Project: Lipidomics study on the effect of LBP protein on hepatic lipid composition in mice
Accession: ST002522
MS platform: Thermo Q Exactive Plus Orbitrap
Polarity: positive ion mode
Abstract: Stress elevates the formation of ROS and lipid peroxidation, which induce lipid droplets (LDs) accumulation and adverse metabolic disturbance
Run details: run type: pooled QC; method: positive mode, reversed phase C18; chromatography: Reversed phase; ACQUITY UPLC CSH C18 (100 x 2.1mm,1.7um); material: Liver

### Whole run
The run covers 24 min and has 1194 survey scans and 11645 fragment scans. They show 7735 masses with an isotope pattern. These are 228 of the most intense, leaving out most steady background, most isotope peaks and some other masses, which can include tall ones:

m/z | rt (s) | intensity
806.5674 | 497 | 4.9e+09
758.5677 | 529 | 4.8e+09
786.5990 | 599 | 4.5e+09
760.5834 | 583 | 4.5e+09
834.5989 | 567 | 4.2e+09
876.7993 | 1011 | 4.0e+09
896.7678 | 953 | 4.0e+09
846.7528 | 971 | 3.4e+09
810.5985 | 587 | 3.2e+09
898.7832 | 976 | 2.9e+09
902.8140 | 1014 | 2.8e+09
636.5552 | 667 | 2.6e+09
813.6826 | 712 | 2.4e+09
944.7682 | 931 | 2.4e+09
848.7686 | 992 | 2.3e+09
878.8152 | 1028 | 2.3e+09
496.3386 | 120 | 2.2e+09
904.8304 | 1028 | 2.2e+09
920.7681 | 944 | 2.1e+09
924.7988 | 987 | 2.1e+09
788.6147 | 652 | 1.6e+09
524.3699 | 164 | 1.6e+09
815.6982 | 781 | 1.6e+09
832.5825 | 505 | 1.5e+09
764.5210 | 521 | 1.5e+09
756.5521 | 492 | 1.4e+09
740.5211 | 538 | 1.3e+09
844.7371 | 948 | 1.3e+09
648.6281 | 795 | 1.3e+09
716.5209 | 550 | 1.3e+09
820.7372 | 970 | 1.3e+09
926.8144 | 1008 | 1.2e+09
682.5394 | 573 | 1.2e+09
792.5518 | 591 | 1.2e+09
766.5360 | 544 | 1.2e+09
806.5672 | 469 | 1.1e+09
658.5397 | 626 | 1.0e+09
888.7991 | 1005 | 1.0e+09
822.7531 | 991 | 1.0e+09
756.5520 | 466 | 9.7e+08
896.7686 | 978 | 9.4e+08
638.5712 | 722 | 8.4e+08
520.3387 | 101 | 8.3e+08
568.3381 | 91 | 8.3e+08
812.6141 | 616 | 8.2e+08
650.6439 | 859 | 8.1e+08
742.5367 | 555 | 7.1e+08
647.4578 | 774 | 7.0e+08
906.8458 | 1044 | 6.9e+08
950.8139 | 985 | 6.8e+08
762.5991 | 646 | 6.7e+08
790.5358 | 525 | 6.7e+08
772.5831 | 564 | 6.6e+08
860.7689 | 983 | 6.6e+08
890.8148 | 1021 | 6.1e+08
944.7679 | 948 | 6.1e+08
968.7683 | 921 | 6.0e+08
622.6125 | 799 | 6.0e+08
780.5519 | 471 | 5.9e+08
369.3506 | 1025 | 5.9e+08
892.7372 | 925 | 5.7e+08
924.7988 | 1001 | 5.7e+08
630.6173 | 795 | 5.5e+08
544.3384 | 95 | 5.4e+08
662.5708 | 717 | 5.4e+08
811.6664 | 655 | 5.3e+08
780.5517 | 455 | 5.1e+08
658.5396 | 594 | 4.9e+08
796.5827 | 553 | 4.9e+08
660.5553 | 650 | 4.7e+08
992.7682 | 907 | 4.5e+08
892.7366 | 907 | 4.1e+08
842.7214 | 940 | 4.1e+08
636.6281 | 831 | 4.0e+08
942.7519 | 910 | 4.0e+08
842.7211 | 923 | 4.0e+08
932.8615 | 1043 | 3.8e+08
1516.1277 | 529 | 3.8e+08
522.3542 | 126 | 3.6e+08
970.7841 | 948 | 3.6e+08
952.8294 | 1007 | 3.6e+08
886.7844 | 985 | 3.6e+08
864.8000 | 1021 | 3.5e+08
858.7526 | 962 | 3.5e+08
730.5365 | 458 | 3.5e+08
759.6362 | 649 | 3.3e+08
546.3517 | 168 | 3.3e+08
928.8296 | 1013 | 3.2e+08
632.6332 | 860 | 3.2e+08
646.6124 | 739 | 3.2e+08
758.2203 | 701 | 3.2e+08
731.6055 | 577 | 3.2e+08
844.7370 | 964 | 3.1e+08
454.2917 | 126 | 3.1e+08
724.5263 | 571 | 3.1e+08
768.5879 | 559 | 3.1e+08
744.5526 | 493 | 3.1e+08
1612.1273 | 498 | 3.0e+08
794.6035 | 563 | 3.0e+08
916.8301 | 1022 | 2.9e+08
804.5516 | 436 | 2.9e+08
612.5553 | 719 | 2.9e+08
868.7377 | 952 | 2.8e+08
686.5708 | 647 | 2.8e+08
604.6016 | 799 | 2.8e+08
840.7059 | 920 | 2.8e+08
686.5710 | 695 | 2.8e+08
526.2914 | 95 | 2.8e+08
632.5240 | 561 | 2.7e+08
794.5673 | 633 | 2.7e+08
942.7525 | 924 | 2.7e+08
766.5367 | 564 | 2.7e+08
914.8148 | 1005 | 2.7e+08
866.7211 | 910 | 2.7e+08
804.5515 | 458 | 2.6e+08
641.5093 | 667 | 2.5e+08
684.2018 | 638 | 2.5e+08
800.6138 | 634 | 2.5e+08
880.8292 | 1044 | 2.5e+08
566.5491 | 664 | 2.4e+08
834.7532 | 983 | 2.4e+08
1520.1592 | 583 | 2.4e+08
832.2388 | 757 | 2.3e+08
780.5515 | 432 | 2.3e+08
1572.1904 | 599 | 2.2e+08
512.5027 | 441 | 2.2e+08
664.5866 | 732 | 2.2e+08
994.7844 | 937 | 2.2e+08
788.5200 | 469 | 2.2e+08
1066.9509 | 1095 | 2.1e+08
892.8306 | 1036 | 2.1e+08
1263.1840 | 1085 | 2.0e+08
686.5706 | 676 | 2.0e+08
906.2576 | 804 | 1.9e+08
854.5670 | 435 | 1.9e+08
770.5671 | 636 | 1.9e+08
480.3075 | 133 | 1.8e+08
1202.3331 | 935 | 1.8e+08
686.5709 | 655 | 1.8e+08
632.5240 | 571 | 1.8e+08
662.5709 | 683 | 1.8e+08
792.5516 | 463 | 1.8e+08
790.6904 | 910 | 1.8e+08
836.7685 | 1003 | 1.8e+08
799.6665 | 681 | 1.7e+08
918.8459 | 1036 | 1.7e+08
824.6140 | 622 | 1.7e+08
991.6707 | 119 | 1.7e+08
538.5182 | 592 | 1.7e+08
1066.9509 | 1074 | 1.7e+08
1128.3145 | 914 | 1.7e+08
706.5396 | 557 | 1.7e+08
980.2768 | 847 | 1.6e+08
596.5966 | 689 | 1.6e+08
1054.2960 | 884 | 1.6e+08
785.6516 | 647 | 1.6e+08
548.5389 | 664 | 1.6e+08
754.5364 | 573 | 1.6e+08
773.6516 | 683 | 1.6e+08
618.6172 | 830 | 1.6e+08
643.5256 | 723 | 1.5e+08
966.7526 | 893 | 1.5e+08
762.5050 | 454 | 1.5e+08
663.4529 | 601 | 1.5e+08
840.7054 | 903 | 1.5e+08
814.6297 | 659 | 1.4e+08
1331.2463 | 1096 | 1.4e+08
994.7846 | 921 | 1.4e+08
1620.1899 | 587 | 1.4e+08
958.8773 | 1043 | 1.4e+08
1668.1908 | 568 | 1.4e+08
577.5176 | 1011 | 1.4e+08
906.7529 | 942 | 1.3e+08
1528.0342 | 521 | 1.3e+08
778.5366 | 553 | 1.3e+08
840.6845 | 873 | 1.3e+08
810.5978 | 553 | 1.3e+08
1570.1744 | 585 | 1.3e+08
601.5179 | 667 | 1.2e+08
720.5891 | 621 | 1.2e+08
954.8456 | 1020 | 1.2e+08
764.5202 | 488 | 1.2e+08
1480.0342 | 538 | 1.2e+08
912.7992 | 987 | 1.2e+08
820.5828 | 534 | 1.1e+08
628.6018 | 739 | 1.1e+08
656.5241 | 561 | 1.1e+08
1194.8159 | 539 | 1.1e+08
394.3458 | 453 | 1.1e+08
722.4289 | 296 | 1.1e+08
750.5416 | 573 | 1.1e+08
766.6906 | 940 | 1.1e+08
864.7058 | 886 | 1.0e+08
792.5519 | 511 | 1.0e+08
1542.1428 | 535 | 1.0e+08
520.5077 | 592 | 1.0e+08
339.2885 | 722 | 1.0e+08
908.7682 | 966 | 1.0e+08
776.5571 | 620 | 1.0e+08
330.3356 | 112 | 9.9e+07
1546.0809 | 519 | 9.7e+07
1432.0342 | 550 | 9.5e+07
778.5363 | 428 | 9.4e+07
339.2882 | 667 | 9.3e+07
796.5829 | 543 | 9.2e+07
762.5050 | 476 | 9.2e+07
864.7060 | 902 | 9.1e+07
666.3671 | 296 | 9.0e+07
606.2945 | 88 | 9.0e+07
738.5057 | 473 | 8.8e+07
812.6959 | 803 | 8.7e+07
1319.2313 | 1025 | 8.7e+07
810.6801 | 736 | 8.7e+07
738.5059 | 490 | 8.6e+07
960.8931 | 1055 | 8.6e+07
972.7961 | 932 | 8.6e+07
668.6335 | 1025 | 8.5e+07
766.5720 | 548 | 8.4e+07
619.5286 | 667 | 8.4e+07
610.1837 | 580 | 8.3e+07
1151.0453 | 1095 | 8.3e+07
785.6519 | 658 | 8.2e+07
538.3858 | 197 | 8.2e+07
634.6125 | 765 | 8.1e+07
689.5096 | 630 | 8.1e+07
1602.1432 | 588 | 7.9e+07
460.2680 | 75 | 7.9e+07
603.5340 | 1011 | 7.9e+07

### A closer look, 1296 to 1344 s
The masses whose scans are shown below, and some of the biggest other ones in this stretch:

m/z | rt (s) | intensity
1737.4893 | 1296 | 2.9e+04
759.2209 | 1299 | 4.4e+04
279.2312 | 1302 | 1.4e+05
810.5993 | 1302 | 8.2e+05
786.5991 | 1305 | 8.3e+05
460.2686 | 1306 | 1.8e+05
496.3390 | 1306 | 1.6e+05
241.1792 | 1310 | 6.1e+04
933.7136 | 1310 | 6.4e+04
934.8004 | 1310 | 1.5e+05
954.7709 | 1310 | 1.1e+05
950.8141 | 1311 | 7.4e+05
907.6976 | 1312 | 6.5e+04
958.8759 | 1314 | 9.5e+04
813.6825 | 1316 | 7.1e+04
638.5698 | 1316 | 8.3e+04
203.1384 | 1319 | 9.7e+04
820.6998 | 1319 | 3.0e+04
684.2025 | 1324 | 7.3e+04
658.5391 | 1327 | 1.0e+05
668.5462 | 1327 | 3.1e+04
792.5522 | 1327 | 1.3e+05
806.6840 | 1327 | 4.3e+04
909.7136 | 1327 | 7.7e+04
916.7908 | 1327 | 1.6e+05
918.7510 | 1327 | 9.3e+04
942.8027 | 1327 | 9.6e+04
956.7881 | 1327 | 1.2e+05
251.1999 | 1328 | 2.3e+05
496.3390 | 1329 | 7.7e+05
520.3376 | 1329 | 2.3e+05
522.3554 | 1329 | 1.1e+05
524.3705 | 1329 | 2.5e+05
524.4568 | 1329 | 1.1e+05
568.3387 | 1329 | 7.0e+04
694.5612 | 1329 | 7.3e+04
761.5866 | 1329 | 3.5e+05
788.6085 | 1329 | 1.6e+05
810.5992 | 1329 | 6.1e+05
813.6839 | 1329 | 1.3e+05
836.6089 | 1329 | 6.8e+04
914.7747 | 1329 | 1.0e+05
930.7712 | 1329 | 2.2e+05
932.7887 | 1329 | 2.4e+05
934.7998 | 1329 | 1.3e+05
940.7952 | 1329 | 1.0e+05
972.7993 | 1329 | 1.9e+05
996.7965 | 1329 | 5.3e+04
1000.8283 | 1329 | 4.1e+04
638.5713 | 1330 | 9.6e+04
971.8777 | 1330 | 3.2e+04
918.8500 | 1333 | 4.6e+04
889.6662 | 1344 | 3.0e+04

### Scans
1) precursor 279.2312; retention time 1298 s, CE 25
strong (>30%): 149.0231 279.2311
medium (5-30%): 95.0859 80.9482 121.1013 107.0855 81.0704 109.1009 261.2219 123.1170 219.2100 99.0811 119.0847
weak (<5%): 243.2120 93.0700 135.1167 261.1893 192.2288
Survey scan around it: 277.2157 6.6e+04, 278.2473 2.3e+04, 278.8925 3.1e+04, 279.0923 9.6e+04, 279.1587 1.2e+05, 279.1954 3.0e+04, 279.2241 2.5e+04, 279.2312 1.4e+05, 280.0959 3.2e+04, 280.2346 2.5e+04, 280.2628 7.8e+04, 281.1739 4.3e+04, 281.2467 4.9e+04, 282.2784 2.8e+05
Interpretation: The ion is C18H31O2+. The spectrum may be mixed.

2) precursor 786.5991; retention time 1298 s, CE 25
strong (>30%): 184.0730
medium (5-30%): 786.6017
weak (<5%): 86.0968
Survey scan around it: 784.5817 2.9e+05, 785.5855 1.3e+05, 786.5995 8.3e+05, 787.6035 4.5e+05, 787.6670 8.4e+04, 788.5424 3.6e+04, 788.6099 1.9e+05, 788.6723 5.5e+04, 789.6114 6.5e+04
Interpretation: The ion is C44H85NO8P+. (p = 1.00).
Fragment ions:
- 184.0730 C5H15NO4P+
- 786.6017 precursor

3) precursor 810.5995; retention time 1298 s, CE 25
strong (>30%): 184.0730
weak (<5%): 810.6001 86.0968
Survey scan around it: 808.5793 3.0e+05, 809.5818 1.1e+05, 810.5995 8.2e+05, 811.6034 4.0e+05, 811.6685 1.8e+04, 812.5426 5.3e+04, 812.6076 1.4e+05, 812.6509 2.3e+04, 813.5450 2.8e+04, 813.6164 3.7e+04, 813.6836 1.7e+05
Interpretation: Likely formula C46H84NO8P ([M+H]+, ion C46H85NO8P+). (p = 1.00).
Fragment ions:
- 86.0968 C5H12N+
- 184.0730 C5H15NO4P+
- 810.6001 precursor

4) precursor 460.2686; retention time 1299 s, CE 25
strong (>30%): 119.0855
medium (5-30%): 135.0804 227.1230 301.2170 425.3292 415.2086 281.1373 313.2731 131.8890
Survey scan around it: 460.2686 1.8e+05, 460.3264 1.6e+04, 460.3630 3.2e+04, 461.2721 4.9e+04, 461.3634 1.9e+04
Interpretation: Best ion formula, uncertain: C26H38NO6+. This scan alone may not settle the call. (p = 0.85).
Fragment ions:
- 119.0855 C9H11+
- 135.0804 C9H11O+
- 301.2170 C20H29O2+

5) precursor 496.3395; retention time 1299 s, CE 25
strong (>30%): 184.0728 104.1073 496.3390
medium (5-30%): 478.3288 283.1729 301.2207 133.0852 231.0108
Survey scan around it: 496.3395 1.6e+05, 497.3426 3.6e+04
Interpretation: Lipid: LPC 16:0 (C24H50NO7P, [M+H]+).
Fragment ions:
- 104.1073 C5H14NO+
- 184.0728 C5H15NO4P+
- 478.3288 C24H49NO6P+ loss of H2O
- 496.3390 precursor

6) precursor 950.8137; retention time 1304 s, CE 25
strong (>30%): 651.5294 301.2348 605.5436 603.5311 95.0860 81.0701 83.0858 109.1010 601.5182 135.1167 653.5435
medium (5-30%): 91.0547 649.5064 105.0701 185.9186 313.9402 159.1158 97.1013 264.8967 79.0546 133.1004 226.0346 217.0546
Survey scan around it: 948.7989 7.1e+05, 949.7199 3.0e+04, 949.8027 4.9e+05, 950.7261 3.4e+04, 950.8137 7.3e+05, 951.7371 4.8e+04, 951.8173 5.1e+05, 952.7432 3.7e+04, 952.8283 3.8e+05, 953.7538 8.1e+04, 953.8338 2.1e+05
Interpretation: The ion is C61H108NO6+.

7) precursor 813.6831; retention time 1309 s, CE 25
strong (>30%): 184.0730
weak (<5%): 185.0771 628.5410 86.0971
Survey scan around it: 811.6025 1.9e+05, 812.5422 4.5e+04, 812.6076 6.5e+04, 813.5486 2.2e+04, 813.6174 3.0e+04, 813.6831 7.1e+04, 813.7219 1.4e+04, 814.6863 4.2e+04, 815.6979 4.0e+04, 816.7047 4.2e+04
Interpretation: Lipid: SM 42:2;O2 (C47H93N2O6P, [M+H]+).
Fragment ions:
- 184.0730 C5H15NO4P+

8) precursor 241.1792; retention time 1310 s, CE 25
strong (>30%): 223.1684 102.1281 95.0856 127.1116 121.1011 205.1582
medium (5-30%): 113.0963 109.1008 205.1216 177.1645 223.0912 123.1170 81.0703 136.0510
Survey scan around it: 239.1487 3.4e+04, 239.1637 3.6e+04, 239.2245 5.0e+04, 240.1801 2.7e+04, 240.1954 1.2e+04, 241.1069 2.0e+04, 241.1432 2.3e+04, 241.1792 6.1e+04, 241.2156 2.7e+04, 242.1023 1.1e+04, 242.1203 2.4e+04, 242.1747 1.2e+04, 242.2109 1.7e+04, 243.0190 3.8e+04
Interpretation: The ion is C14H25O3+. (p = 0.99) The spectrum may be mixed.
Fragment ions:
- 81.0703 C6H9+
- 95.0856 C7H11+
- 109.1008 C8H13+
- 113.0963 C7H13O+
- 121.1011 C9H13+
- 123.1170 C9H15+
- 127.1116 C8H15O+
- 177.1645 C13H21+ loss of CH2O2 + H2O
- 205.1582 C14H21O+ loss of 2 H2O

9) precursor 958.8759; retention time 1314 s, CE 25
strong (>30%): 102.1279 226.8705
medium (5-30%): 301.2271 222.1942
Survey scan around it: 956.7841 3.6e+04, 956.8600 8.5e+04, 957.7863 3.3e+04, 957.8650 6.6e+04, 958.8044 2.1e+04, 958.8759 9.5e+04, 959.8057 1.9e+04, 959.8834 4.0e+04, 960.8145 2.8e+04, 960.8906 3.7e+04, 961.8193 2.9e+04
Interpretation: Best ion formula, uncertain: C61H116NO6+. (p = 0.75)

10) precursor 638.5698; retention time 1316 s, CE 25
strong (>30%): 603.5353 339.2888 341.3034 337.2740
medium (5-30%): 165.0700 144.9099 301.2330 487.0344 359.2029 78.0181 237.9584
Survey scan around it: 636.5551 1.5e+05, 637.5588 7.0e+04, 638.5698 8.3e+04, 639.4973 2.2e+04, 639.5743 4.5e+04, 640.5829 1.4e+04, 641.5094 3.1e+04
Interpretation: The ion is C39H76NO5+. (p = 1.00).
Fragment ions:
- 165.0700 C13H9+
- 337.2740 C21H37O3+
- 339.2888 C21H39O3+
- 603.5353 C39H71O4+ loss of H2O + NH3

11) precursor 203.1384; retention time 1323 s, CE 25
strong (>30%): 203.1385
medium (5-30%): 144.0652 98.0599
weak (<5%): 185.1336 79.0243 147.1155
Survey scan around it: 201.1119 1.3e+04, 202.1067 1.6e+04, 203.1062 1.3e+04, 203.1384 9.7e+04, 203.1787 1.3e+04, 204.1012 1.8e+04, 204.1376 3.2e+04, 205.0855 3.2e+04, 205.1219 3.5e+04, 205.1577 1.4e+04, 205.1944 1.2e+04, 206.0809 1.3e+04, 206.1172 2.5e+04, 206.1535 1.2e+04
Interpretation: Likely formula C9H18N2O3 ([M+H]+, ion C9H19N2O3+). (p = 0.76).
Fragment ions:
- 98.0599 C5H8NO+
- 144.0652 C6H10NO3+ loss of C3H9N
- 203.1385 precursor
Structure candidates for C9H18N2O3 [M+H]+, most likely first:
- CCCNCCNC(=O)CCC(=O)O (in silico) 0.10
- something else 0.90

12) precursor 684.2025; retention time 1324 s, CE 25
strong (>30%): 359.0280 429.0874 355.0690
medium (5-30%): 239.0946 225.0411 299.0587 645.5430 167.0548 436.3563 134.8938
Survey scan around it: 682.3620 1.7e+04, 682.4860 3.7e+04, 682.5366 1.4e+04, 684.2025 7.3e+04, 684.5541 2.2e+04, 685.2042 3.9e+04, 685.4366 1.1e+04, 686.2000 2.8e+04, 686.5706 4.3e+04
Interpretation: Likely siloxane background ion. (p = 0.95)

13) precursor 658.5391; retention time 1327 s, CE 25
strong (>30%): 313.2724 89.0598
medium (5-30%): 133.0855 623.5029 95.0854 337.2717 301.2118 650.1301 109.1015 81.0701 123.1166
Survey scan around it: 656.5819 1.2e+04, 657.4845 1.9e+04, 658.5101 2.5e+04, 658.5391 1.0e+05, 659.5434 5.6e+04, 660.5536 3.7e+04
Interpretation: The ion is C41H72NO5+.

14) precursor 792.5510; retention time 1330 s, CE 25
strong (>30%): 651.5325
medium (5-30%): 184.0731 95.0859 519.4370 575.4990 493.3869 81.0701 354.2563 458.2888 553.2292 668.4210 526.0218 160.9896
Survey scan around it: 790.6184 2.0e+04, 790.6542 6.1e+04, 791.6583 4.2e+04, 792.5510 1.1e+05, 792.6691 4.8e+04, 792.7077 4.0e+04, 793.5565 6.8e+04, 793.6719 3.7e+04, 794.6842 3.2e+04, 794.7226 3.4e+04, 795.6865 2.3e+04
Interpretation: The ion is C45H79NO8P+.

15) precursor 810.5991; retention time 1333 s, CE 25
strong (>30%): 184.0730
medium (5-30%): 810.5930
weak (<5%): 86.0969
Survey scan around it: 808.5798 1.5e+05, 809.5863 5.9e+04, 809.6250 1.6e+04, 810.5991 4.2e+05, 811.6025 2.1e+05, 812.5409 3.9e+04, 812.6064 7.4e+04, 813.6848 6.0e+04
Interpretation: Likely formula C46H84NO8P ([M+H]+, ion C46H85NO8P+). (p = 1.00).
Fragment ions:
- 86.0969 C5H12N+
- 184.0730 C5H15NO4P+
- 810.5930 precursor

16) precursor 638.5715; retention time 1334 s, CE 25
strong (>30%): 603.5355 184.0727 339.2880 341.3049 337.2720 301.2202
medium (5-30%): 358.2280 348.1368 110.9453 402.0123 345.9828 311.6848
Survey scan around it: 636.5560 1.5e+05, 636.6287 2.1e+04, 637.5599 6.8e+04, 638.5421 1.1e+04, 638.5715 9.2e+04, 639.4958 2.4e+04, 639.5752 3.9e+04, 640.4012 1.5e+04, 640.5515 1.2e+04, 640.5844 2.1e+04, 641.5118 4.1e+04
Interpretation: diacylglycerol; DG 36:2; C39H72O5; [M+NH4]+.
Fragment ions:
- 341.3049 C21H41O3+
- 603.5355 C39H71O4+ loss of H2O + NH3

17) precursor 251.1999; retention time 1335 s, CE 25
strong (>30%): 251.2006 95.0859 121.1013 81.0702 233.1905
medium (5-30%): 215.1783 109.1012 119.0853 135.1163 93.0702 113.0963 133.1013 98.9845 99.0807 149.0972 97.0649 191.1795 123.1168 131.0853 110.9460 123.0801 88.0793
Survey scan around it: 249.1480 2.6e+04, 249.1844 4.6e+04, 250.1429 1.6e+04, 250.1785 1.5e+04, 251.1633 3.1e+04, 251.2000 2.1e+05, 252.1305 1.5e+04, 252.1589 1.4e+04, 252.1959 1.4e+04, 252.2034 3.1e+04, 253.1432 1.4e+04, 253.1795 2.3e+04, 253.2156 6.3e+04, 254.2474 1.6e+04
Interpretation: The ion is C16H27O2+. (p = 1.00).
Fragment ions:
- 81.0702 C6H9+
- 93.0702 C7H9+
- 95.0859 C7H11+
- 97.0649 C6H9O+
- 99.0807 C6H11O+
- 109.1012 C8H13+
- 113.0963 C7H13O+
- 119.0853 C9H11+
- 121.1013 C9H13+
- 123.0801 C8H11O+
- 123.1168 C9H15+
- 131.0853 C10H11+
- 133.1013 C10H13+
- 135.1163 C10H15+
- 149.0972 C10H13O+
- 191.1795 C14H23+ loss of C2H4O2
- 233.1905 C16H25O+ loss of H2O
- 251.2006 precursor

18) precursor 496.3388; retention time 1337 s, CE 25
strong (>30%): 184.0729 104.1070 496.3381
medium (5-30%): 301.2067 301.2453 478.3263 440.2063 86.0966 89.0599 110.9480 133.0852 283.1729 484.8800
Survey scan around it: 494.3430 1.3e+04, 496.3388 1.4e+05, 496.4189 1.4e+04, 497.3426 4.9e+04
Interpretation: [M+H]+ of LPC 16:0, C24H50NO7P (rule-based lipid annotation). The spectrum gives chain length, not branching or attachment site.
Fragment ions:
- 86.0966 C5H12N+
- 104.1070 C5H14NO+
- 184.0729 C5H15NO4P+
- 496.3381 precursor

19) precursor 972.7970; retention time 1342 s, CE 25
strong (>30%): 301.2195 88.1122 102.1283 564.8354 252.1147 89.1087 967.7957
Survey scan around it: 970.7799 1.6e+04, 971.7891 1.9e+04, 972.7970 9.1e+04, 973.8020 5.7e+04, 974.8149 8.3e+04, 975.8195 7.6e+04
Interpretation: Best ion formula, uncertain: C61H107NNaO6+. Another ion of the same compound would help confirm this.

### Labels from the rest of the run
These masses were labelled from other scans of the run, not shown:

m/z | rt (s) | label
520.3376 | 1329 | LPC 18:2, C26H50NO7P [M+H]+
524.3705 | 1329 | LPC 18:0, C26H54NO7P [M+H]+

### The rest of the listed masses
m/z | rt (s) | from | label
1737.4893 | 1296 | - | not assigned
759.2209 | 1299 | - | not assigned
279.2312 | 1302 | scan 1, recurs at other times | probably C18H31O2+ (the spectrum may be mixed) (perhaps background, or a peak's tail)
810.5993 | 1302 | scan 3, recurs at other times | probably C46H84NO8P [M+H]+ (perhaps background, or a peak's tail)
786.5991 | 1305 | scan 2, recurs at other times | C44H85NO8P+ (perhaps background, or a peak's tail)
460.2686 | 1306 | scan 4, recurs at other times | tentatively C26H38NO6+ (perhaps background, or a peak's tail)
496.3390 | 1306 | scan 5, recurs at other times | LPC 16:0, C24H50NO7P [M+H]+ (perhaps background, or a peak's tail)
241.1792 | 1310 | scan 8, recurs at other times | C14H25O3+ (the spectrum may be mixed) (perhaps background, or a peak's tail)
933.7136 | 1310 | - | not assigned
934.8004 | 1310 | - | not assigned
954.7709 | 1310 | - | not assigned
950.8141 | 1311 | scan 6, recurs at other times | probably C61H108NO6+ (perhaps background, or a peak's tail)
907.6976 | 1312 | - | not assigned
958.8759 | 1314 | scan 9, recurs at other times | tentatively C61H116NO6+ (perhaps background, or a peak's tail)
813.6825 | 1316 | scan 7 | SM 42:2;O2, C47H93N2O6P [M+H]+
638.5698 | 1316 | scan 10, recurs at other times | C39H76NO5+ (perhaps background, or a peak's tail)
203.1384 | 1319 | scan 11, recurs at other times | probably C9H18N2O3 [M+H]+ (perhaps background, or a peak's tail)
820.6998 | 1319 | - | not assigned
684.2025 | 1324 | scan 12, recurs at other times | probably a siloxane background ion (perhaps background, or a peak's tail)
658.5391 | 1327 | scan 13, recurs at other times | probably C41H72NO5+ (perhaps background, or a peak's tail)
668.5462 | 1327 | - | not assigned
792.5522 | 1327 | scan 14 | probably C45H79NO8P+
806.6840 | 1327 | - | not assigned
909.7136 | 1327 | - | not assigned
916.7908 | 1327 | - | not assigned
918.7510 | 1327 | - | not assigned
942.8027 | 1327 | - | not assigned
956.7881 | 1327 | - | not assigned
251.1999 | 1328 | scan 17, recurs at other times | C16H27O2+ (perhaps background, or a peak's tail)
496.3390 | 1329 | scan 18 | LPC 16:0, C24H50NO7P [M+H]+
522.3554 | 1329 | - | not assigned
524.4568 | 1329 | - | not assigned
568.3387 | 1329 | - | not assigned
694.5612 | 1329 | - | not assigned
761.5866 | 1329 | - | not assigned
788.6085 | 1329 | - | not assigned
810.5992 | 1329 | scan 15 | probably C46H84NO8P [M+H]+
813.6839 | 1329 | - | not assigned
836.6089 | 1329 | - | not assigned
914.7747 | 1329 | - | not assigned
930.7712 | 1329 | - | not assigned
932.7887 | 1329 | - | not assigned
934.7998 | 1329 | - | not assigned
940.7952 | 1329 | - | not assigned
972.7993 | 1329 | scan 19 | tentatively C61H107NNaO6+
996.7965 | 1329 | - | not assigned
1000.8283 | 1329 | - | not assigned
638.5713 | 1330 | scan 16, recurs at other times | DG 36:2, C39H72O5 [M+NH4]+ (perhaps background, or a peak's tail)
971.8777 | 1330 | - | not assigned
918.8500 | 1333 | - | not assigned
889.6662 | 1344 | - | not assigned